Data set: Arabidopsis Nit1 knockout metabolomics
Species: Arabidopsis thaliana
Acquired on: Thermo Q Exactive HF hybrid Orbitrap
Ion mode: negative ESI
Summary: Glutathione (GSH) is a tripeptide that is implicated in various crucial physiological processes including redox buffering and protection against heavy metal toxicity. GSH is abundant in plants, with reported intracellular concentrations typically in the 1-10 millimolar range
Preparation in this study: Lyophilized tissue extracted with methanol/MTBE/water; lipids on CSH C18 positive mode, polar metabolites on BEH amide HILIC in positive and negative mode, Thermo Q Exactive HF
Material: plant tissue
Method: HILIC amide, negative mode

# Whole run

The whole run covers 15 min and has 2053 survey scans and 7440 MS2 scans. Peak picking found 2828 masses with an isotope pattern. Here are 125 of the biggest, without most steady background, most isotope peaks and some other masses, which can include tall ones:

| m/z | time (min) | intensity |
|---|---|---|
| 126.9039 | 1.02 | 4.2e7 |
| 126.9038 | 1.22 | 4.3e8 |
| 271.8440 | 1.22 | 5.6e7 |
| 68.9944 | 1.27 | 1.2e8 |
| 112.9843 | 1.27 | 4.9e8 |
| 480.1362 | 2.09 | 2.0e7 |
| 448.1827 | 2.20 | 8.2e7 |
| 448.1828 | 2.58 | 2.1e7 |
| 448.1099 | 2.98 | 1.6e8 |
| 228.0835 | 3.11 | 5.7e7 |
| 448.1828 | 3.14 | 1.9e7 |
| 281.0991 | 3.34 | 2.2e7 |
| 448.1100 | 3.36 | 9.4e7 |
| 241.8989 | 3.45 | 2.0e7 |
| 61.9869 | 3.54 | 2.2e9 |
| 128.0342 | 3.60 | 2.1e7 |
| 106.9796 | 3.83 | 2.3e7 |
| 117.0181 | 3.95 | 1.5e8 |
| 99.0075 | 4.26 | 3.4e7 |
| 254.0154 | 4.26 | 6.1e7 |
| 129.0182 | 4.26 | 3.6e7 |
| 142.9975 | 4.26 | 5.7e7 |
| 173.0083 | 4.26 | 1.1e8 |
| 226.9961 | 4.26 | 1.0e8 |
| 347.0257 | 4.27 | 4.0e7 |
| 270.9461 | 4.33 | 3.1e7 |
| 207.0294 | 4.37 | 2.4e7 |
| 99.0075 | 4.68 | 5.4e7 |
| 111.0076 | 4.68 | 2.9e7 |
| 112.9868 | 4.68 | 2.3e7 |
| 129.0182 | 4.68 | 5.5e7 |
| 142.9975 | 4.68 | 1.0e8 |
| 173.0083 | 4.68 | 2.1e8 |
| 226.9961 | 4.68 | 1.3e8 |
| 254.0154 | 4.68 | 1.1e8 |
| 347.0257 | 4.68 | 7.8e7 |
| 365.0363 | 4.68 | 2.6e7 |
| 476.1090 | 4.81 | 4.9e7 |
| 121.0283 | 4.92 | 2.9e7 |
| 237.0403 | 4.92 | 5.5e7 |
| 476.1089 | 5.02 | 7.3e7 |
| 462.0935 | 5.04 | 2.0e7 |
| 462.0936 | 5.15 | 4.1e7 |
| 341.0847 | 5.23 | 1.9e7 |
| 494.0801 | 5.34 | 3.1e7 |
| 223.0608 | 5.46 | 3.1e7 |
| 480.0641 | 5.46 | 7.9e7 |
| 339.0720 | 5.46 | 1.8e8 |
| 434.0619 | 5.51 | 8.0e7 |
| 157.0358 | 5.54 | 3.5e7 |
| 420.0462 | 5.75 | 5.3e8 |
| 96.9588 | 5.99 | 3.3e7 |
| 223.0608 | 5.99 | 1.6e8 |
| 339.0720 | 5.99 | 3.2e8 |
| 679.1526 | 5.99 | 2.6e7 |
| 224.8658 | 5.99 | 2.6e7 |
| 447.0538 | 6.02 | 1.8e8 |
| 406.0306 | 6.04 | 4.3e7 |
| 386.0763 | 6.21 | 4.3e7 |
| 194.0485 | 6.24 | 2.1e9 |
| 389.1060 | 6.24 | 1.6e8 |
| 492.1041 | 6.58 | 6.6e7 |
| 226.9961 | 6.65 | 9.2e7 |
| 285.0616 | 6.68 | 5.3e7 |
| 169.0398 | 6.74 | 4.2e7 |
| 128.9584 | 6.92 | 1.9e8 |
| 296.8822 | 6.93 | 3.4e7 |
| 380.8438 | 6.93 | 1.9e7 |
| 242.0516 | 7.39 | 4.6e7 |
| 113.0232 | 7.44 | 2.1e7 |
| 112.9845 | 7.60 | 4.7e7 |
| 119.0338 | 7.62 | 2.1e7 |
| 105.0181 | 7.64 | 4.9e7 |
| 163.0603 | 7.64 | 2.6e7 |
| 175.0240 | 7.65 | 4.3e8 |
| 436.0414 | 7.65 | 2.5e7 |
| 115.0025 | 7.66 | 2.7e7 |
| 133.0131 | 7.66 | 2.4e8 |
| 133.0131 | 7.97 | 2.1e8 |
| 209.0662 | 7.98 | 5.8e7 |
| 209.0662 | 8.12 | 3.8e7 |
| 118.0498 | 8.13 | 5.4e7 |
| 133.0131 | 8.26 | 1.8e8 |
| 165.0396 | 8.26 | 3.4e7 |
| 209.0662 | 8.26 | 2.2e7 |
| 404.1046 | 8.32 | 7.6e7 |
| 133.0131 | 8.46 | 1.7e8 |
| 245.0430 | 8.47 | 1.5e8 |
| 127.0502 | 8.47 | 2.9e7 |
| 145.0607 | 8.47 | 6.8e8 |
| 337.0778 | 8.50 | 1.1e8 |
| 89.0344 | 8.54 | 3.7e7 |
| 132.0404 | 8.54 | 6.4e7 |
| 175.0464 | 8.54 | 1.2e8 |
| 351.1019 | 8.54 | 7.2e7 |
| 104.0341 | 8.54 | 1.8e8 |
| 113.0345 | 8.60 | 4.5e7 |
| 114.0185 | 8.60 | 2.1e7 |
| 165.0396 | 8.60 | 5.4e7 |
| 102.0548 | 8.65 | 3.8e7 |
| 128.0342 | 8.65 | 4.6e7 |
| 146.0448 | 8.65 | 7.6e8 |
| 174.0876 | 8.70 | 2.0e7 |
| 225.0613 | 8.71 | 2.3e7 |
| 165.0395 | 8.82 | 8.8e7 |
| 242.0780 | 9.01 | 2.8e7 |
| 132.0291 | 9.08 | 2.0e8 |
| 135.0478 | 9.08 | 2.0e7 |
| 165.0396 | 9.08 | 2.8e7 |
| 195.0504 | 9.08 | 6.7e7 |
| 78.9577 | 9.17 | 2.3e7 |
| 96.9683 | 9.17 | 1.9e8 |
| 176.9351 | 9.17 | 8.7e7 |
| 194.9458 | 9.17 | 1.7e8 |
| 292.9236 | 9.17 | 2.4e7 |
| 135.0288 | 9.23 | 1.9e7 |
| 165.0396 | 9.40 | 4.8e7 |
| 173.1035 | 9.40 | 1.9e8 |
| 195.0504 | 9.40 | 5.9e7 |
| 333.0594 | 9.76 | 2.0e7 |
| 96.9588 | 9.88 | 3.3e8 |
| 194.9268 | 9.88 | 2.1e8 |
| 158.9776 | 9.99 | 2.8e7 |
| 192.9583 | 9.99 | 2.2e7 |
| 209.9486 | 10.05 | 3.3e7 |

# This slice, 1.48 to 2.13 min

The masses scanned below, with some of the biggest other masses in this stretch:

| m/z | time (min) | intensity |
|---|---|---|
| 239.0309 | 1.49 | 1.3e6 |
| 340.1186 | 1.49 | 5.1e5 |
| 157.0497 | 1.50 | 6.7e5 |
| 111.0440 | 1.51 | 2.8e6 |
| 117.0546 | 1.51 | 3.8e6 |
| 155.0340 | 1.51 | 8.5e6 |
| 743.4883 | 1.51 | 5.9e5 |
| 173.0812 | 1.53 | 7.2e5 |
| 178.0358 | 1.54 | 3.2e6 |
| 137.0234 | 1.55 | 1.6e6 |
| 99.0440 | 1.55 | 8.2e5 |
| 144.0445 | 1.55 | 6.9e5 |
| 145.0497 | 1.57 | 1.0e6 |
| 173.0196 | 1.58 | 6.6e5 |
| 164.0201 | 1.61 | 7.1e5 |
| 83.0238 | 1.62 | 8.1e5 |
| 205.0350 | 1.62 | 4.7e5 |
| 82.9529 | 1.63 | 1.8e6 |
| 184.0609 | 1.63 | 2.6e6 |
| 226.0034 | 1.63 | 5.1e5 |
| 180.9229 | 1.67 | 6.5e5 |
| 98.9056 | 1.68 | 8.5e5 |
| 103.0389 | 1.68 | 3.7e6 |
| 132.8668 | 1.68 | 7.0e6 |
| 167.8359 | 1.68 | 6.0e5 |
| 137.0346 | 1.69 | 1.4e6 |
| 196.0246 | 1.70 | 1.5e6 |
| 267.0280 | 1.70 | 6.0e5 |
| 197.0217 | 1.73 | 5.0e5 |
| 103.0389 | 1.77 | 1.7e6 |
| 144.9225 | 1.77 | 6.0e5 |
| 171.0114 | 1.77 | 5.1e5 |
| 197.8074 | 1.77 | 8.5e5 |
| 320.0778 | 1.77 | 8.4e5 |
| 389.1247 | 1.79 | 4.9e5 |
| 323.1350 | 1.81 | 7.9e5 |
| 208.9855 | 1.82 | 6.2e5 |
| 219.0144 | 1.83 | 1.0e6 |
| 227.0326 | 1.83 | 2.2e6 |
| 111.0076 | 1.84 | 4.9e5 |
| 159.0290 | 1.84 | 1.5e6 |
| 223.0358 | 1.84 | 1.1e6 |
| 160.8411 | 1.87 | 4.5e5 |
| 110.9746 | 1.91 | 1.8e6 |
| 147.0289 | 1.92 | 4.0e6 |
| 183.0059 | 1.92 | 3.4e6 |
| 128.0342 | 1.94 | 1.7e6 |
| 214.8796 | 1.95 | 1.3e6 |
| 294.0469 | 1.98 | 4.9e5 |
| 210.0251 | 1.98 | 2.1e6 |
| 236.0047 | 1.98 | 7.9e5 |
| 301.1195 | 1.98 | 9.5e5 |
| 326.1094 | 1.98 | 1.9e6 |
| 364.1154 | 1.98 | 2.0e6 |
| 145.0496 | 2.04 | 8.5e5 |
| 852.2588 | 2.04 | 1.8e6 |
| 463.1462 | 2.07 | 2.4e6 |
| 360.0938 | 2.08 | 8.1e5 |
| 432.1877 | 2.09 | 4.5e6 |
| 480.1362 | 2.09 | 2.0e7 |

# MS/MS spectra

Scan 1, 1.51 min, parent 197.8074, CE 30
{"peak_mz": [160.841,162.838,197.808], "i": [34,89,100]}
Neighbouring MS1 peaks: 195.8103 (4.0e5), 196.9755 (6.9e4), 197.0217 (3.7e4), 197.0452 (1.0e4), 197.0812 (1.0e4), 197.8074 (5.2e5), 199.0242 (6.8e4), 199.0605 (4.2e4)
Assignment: Likely inorganic or metal-containing ion. This scan alone may not settle the call.

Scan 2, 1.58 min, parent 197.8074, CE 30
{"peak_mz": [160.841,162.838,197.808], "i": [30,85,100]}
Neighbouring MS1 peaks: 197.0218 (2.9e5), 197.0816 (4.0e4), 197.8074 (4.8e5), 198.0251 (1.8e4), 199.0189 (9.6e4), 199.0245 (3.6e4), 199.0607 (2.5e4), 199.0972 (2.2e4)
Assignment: Likely inorganic or metal-containing ion. This scan alone may not settle the call.

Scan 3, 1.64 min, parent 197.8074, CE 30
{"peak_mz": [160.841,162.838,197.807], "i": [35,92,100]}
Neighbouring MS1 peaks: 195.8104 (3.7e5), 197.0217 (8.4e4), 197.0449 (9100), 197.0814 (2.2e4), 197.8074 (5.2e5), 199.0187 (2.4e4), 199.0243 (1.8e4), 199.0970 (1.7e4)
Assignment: Likely inorganic or metal-containing ion. This scan alone may not settle the call.

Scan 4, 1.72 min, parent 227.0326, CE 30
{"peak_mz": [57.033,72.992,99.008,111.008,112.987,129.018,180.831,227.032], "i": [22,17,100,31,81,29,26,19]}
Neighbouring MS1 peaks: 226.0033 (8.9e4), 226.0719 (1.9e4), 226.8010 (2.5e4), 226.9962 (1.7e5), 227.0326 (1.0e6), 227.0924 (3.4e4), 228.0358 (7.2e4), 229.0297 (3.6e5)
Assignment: Ion C7H12ClO6-, likely [M+Cl]- of C7H12O6; structure open. Another ion of the same compound would help confirm this.
Peak assignments: 227.032 = C7H12ClO6- precursor; 129.018 = C5H5O4-; 112.987 = C4HO4-; 111.008 = C5H3O3-; 99.008 = C4H3O3-; 72.992 = C2HO3-; 57.033 = C3H5O-

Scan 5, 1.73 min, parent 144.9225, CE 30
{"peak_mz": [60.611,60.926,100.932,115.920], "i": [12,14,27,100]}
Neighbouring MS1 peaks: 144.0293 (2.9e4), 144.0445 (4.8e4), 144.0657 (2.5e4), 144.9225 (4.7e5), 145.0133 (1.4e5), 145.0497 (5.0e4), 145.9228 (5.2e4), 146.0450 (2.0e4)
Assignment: Likely inorganic or metal-containing ion. This scan alone may not settle the call.

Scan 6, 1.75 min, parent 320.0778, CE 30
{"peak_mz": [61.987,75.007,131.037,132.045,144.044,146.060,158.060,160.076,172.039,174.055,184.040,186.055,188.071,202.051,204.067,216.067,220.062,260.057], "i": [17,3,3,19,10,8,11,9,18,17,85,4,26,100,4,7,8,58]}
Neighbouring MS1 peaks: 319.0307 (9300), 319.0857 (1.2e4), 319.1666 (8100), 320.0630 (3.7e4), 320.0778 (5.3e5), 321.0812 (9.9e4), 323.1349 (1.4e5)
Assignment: Tentative composition C15H14NO7-.

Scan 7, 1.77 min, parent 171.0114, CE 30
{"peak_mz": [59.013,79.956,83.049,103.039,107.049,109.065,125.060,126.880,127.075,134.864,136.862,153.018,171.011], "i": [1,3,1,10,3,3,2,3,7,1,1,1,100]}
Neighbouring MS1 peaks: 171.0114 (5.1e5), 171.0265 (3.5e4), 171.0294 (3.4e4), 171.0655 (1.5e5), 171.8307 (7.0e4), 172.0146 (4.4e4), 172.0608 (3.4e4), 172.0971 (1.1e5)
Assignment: Tentative composition C7H7O3S-.

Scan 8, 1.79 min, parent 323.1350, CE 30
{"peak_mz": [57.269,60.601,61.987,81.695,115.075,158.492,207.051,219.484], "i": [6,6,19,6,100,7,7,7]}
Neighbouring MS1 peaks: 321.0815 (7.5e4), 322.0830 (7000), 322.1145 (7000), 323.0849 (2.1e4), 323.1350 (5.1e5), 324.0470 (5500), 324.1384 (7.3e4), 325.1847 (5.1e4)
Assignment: Ion formula C13H23O9-; adduct and structure open.
Peak assignments: 207.051 = C7H11O7-; 115.075 = C6H11O2-

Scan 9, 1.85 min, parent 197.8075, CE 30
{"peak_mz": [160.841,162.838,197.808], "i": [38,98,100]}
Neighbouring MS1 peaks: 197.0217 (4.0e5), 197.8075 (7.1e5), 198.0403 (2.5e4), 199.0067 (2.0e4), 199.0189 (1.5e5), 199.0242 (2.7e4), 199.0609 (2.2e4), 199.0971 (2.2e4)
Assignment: Likely inorganic or metal-containing ion. This scan alone may not settle the call.

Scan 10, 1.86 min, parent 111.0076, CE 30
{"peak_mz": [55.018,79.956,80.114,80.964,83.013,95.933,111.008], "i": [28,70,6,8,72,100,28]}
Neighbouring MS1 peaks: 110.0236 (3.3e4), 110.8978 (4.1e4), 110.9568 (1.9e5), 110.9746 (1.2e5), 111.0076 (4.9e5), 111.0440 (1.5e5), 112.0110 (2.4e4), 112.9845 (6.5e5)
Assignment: Mass differences fit CO to 83.013. Low-mass fragments fit 83.013 C4H3O2-, 55.018 C3H3O-. No formula scored well. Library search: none. The spectrum may be mixed.

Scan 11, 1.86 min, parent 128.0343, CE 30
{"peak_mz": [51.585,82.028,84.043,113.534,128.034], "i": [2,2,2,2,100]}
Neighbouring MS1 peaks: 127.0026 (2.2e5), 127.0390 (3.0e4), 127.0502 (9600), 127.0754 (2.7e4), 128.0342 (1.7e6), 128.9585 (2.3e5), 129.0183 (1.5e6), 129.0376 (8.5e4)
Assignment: Ion formula C5H6NO3-; adduct and structure open.

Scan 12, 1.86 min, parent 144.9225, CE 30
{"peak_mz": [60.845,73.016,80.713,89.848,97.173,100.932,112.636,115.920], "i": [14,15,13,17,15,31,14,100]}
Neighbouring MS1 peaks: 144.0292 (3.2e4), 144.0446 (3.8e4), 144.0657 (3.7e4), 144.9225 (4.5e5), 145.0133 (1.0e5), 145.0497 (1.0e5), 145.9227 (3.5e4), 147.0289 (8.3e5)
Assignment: Likely inorganic or metal-containing ion.

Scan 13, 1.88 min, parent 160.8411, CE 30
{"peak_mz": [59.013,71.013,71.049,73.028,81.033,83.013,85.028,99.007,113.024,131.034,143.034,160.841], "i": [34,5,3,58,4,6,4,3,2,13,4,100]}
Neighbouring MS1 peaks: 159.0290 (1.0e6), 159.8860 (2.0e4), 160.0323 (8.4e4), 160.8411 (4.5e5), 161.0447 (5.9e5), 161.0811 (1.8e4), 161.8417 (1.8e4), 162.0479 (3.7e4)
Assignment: No formula scored well. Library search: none. The spectrum may be mixed.

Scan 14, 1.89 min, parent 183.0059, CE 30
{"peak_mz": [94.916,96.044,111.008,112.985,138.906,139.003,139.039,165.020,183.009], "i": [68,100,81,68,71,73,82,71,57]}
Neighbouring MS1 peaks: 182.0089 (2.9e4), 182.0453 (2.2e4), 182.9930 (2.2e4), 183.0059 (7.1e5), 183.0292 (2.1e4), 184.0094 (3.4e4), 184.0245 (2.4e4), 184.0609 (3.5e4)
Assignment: Tentative composition C5H8ClO5-. Another ion of the same compound would help confirm this.

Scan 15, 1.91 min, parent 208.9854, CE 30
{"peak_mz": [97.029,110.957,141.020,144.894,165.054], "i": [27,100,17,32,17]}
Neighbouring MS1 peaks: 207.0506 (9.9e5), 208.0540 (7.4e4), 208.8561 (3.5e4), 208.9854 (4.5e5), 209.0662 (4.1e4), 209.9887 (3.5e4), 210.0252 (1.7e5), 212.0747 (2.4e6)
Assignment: Ion formula C6H6ClO6-; adduct and structure open. This scan alone may not settle the call.

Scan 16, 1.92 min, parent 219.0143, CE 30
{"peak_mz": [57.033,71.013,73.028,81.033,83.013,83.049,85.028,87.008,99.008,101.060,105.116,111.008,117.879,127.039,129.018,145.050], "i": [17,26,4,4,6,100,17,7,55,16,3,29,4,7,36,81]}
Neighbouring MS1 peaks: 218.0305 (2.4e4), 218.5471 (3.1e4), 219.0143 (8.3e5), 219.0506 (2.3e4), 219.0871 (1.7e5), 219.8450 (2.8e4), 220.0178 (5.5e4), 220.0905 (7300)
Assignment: Tentative composition C7H7O8-.
Peak assignments: 129.018 = C5H5O4- loss of C2H2O4; 111.008 = C5H3O3-; 99.008 = C4H3O3-; 87.008 = C3H3O3-; 85.028 = C4H5O2-; 83.013 = C4H3O2-; 71.013 = C3H3O2-; 57.033 = C3H5O-

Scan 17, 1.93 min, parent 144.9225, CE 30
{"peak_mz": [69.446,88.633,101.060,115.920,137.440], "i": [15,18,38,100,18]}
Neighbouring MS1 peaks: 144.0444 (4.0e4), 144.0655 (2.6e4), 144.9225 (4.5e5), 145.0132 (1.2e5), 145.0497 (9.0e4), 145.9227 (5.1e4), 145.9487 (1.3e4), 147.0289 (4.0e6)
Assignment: Likely inorganic or metal-containing ion. This scan alone may not settle the call.

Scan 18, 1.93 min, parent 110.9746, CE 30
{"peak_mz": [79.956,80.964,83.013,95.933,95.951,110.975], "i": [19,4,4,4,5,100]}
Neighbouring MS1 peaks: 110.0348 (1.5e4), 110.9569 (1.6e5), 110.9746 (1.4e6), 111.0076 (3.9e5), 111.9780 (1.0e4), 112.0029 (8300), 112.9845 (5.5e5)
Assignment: Likely inorganic or metal-containing ion.

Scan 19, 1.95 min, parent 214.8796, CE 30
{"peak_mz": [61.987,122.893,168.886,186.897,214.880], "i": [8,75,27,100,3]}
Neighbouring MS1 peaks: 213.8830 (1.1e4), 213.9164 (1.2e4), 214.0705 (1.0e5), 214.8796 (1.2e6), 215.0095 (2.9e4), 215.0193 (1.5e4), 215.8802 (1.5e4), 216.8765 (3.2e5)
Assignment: Likely inorganic or metal-containing ion.

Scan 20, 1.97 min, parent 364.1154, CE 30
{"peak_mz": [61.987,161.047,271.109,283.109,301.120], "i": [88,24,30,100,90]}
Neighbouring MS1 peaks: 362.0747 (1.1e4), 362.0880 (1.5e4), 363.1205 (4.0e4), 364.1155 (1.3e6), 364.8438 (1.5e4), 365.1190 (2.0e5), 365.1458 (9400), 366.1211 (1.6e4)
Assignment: Formula candidates: C14H23NO8P-, score 0.50. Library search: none.

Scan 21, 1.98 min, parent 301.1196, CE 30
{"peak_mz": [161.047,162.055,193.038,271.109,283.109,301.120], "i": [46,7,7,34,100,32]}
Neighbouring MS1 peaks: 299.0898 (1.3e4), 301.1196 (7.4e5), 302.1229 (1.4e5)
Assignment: Tentative composition C16H17N2O4-.

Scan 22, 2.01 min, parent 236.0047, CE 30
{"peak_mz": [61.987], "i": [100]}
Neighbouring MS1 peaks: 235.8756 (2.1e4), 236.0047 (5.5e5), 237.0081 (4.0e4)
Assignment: Likely inorganic or metal-containing ion.

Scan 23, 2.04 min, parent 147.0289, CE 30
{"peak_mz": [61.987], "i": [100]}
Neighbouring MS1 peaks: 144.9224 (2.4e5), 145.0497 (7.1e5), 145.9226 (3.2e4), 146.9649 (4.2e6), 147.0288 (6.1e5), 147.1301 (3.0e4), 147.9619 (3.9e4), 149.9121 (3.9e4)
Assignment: Tentative composition C5H7O5-. Another ion of the same compound would help confirm this. Some main peaks are unassigned, so the spectrum may be mixed. The spectrum may be mixed.

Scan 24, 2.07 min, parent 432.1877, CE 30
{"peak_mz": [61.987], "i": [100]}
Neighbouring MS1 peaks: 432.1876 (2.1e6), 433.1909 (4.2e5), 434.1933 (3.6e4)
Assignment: Tentative composition C19H30NO10-. This scan alone may not settle the call.

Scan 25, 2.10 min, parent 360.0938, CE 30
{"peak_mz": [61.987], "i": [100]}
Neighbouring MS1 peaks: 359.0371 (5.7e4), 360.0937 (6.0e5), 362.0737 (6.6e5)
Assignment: Tentative composition C14H18NO10-.

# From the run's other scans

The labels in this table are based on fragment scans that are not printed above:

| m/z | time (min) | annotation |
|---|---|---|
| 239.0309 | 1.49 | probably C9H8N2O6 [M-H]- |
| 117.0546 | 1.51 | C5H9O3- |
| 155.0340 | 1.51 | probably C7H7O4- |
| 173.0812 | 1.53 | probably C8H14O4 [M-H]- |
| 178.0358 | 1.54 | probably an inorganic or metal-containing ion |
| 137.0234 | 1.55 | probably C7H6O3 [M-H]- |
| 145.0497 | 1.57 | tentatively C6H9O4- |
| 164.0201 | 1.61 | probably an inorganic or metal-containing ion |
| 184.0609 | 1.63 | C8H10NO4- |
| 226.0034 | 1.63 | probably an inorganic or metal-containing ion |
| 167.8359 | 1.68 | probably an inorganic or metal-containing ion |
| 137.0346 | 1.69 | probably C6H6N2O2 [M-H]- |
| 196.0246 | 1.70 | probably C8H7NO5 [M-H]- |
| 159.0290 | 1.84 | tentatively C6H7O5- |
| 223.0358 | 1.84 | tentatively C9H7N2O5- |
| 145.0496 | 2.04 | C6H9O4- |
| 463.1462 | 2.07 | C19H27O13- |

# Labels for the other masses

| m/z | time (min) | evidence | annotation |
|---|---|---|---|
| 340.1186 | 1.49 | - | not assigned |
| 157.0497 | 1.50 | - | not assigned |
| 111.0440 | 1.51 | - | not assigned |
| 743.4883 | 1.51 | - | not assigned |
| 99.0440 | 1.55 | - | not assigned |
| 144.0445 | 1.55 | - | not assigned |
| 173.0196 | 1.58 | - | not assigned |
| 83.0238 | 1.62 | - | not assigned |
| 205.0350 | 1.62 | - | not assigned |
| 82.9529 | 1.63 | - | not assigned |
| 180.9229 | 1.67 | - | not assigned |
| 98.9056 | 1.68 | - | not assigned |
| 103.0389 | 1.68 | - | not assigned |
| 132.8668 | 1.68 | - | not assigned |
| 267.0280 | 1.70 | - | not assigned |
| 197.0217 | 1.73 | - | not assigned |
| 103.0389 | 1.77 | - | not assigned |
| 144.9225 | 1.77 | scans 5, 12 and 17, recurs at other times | probably an inorganic or metal-containing ion (perhaps background, or a peak's tail) |
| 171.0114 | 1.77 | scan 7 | tentatively C7H7O3S- |
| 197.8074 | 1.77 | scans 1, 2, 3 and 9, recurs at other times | probably an inorganic or metal-containing ion (perhaps background, or a peak's tail) |
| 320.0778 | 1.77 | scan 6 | tentatively C15H14NO7- |
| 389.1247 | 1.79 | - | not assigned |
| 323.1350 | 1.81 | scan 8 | C13H23O9- |
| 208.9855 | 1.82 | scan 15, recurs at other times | probably C6H6ClO6- (perhaps background, or a peak's tail) |
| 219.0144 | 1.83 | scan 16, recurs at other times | tentatively C7H7O8- (perhaps background, or a peak's tail) |
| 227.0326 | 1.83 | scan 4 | probably C7H12O6 [M+Cl]- |
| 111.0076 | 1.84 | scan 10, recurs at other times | not assigned (perhaps background, or a peak's tail) |
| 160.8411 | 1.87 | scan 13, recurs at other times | not assigned (perhaps background, or a peak's tail) |
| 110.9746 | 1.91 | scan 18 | probably an inorganic or metal-containing ion |
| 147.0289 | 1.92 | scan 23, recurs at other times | tentatively C5H7O5- (the spectrum may be mixed) (perhaps background, or a peak's tail) |
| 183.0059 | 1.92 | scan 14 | tentatively C5H8ClO5- |
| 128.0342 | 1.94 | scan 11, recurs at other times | probably C5H6NO3- (perhaps background, or a peak's tail) |
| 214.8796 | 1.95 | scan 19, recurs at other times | probably an inorganic or metal-containing ion (perhaps background, or a peak's tail) |
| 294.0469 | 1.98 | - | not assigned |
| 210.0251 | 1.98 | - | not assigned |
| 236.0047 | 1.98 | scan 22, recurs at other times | probably an inorganic or metal-containing ion (perhaps background, or a peak's tail) |
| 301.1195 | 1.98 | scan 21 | tentatively C16H17N2O4- |
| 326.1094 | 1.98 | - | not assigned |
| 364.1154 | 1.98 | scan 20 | not assigned |
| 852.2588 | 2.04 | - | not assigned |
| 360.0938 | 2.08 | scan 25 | tentatively C14H18NO10- |
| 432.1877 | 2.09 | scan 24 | tentatively C19H30NO10- |
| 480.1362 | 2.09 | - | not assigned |